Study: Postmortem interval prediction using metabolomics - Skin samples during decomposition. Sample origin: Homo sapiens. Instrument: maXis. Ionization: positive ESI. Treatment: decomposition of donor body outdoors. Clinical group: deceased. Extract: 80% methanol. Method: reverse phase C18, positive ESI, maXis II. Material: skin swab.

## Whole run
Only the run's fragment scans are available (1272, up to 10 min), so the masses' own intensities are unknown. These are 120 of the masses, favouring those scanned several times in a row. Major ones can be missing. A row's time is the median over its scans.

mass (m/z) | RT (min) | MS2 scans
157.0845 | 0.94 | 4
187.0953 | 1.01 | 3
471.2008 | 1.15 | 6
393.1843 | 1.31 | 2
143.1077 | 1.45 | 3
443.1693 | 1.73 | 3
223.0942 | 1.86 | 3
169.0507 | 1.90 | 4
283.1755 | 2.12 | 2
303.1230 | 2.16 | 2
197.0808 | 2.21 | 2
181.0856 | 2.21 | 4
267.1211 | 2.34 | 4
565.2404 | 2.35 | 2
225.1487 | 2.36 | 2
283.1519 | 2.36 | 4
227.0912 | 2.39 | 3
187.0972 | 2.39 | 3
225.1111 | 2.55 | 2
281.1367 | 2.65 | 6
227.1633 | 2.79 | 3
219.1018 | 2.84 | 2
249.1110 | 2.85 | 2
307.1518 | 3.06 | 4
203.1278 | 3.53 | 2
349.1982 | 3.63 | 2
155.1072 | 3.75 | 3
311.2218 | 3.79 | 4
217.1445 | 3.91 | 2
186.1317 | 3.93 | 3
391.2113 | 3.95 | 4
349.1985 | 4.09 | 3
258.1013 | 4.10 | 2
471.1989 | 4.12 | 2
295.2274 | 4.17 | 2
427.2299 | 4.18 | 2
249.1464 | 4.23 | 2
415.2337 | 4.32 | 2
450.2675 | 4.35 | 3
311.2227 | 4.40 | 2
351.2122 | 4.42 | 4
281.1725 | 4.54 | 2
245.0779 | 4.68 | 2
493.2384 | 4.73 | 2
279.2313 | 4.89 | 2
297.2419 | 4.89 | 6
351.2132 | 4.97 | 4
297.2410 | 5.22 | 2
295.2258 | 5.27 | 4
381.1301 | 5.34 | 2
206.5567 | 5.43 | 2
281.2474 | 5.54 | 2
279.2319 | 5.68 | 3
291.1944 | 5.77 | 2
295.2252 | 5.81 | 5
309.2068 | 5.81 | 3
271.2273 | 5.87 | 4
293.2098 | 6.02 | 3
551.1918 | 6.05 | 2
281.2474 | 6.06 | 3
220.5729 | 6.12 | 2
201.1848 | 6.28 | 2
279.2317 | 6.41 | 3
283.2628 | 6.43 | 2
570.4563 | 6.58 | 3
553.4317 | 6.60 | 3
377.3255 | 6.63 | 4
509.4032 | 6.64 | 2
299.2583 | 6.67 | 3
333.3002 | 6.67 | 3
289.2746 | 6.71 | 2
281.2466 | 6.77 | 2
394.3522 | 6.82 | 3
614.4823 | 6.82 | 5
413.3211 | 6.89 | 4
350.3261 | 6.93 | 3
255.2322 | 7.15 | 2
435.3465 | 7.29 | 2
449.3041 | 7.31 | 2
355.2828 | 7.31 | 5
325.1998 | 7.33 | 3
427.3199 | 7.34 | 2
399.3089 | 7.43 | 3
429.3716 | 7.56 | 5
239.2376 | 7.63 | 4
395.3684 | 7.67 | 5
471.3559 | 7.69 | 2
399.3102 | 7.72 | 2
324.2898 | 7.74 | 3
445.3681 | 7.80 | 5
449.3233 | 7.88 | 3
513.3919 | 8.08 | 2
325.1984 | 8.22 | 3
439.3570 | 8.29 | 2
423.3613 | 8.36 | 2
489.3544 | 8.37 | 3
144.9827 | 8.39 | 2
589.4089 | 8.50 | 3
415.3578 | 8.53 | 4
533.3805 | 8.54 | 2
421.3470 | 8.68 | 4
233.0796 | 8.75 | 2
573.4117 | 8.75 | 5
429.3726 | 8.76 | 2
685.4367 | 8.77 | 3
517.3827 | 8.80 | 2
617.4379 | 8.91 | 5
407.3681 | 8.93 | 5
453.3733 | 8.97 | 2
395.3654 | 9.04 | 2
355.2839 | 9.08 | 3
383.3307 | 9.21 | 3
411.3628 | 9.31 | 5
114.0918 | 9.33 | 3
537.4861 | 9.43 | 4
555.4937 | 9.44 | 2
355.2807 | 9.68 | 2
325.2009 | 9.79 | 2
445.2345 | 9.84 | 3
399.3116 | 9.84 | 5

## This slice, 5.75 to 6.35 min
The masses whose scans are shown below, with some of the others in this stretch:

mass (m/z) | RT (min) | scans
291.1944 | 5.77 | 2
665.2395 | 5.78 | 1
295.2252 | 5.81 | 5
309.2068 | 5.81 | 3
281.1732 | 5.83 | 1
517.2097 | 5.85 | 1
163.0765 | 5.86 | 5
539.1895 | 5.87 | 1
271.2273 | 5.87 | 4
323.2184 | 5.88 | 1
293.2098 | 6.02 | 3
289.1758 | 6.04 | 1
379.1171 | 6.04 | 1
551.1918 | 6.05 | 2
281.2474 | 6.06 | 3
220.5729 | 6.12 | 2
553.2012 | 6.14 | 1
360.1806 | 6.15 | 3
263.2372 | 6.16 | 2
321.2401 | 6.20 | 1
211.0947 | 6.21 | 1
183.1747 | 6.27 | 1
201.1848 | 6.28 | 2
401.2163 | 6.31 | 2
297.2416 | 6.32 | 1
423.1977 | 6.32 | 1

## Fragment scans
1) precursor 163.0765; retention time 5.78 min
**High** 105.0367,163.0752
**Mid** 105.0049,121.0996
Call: Ion formula C10H11O2+; adduct and structure open. A better scan would help confirm this.

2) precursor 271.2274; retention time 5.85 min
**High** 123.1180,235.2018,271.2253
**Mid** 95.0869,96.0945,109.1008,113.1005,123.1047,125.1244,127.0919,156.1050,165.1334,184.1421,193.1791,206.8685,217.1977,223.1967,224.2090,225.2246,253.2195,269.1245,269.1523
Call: Best ion formula, uncertain: C16H31O3+.

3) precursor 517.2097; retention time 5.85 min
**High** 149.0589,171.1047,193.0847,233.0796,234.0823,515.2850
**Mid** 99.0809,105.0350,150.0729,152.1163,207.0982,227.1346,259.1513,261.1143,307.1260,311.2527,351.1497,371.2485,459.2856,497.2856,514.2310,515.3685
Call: Best ion formula, uncertain: C27H33O10+. A better scan would help confirm this. Some main peaks are unassigned, so the spectrum may be mixed.

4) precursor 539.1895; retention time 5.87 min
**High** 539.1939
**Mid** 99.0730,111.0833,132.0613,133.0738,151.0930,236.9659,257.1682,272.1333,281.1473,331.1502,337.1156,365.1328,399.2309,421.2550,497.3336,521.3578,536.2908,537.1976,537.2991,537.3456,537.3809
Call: Best ion formula, uncertain: C27H32NaO10+. This ion alone may not settle the call.

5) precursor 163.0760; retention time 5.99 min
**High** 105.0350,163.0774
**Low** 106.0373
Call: Ion formula C10H11O2+; adduct and structure open. Possibly formed in the source. (p = 1.00).
Assigned peaks: 105.0350: C7H5O+ | 163.0774: C10H11O2+ precursor

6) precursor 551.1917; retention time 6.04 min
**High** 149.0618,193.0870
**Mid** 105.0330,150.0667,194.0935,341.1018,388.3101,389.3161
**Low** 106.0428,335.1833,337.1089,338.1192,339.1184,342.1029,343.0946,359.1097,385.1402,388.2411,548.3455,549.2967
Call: Likely formula C30H30O10 ([M+H]+, ion C30H31O10+). Some main peaks are unassigned, so the spectrum may be mixed.

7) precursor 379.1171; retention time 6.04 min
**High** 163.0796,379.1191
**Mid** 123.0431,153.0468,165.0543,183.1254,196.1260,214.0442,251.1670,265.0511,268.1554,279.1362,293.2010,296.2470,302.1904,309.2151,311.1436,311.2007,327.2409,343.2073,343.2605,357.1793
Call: Best ion formula, uncertain: C20H20NaO6+. A better scan would help confirm this.

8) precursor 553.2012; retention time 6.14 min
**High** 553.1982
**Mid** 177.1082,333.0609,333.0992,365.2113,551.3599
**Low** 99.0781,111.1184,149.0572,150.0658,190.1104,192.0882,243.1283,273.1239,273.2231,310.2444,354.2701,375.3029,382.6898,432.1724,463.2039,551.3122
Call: Small ions: 111.1184 C8H15+. No confident formula. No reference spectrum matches.

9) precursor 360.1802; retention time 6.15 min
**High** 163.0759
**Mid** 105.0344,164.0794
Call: [M+NH4]+ of C20H22O5; best candidate, uncertain: Di(propylene glycol) dibenzoate, CC(COCC(C)OC(=O)c1ccccc1)OC(=O)c1ccccc1. (p = 0.63). Likely class: Benzene and substituted derivatives.
Candidates for C20H22O5 [M+NH4]+, with the chance of each: 63% Di(propylene glycol) dibenzoate, CC(COCC(C)OC(=O)c1ccccc1)OC(=O)c1ccccc1 | 14% 2-(2-benzoyloxypropoxy)propyl benzoate, CC(COC(=O)c1ccccc1)OCC(C)OC(=O)c1ccccc1 | 6% 2-(1-benzoyloxypropan-2-yloxy)propyl benzoate, CC(COC(=O)c1ccccc1)OC(C)COC(=O)c1ccccc1 | 4% 3-(3-benzoyloxypropoxy)propyl benzoate, O=C(OCCCOCCCOC(=O)c1ccccc1)c1ccccc1 | 13% none of these
Assigned peaks: 105.0344: C7H5O+ | 163.0759: C10H11O2+

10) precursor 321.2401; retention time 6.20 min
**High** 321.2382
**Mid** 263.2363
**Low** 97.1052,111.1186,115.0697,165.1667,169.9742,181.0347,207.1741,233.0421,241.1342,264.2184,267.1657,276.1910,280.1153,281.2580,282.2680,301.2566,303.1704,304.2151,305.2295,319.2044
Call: Mass differences fit NH3 to 304.2151. Small ions: 111.1186 C8H15+. No confident formula. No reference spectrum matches.

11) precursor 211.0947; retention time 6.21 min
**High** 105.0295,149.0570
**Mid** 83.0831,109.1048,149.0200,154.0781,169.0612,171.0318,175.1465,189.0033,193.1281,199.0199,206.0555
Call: Ion formula C11H15O4+; adduct and structure open. A better scan would help confirm this. Some main peaks are unassigned, so the spectrum may be mixed.

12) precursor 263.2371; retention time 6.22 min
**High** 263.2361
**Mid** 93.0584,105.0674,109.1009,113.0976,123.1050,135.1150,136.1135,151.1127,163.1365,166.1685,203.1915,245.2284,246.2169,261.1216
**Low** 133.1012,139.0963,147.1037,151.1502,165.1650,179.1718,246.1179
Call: Best ion formula, uncertain: C18H31O+.

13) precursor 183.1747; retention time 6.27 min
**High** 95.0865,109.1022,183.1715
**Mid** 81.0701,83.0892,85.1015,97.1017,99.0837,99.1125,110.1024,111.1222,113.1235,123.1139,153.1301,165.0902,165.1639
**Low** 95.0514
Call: Tentatively Dodecanoic acid, CCCCCCCCCCCC(=O)O or a related isomer (C12H24O2, [M+H-H2O]+). (p = 0.62).
Assigned peaks: 81.0701: C6H9+ | 85.1015: C6H13+ | 95.0865: C7H11+ | 97.1017: C7H13+ | 109.1022: C8H13+ | 165.1639: C12H21+

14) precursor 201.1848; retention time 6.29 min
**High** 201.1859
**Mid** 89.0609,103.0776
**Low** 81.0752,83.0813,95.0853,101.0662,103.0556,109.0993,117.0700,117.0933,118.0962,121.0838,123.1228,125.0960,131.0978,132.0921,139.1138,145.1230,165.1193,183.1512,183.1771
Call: Likely formula C12H24O2 ([M+H]+, ion C12H25O2+).

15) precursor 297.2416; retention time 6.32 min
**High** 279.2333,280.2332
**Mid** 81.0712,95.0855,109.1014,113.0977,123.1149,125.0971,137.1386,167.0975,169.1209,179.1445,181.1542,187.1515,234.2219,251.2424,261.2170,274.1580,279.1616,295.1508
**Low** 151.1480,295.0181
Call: Mass differences fit H2O to 279.2333. Small ions: 113.0977 C7H13O+, 81.0712 C6H9+. No confident formula. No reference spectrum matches.

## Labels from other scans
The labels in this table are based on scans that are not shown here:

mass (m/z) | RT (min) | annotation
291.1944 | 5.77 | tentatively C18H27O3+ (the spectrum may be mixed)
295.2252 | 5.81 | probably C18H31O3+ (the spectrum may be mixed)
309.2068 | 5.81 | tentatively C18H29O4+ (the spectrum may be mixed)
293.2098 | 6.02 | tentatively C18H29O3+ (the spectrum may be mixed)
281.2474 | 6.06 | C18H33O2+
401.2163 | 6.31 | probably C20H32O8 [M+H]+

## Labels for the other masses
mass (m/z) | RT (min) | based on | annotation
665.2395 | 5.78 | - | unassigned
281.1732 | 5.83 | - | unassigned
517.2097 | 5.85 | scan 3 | tentatively C27H33O10+ (the spectrum may be mixed)
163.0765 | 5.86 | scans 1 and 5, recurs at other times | probably C10H11O2+ (perhaps background, or a peak's tail)
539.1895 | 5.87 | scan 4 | tentatively C27H32NaO10+
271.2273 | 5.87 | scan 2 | tentatively C16H31O3+
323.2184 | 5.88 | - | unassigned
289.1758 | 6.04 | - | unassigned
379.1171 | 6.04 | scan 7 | tentatively C20H20NaO6+
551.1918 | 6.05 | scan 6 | probably C30H30O10 [M+H]+ (the spectrum may be mixed)
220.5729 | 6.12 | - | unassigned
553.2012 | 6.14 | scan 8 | unassigned
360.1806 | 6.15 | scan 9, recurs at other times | tentatively Di(propylene glycol) dibenzoate, C20H22O5 [M+NH4]+, usually a lab contaminant (perhaps background, or a peak's tail)
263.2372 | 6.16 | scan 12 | tentatively C18H31O+
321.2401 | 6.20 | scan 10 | unassigned
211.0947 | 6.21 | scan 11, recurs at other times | probably C11H15O4+ (the spectrum may be mixed) (perhaps background, or a peak's tail)
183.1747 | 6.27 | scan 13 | tentatively Dodecanoic acid or an isomer, C12H24O2 [M+H-H2O]+
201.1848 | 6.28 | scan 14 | probably C12H24O2 [M+H]+
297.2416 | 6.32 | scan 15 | unassigned
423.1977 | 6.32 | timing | probably [M+Na]+ of the molecule that gives 401.2163 (C20H32O8)

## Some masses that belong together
- At 6.31 min, 2 masses probably come from one molecule, C20H32O8: 401.2163 [M+H]+ and 423.1977 [M+Na]+.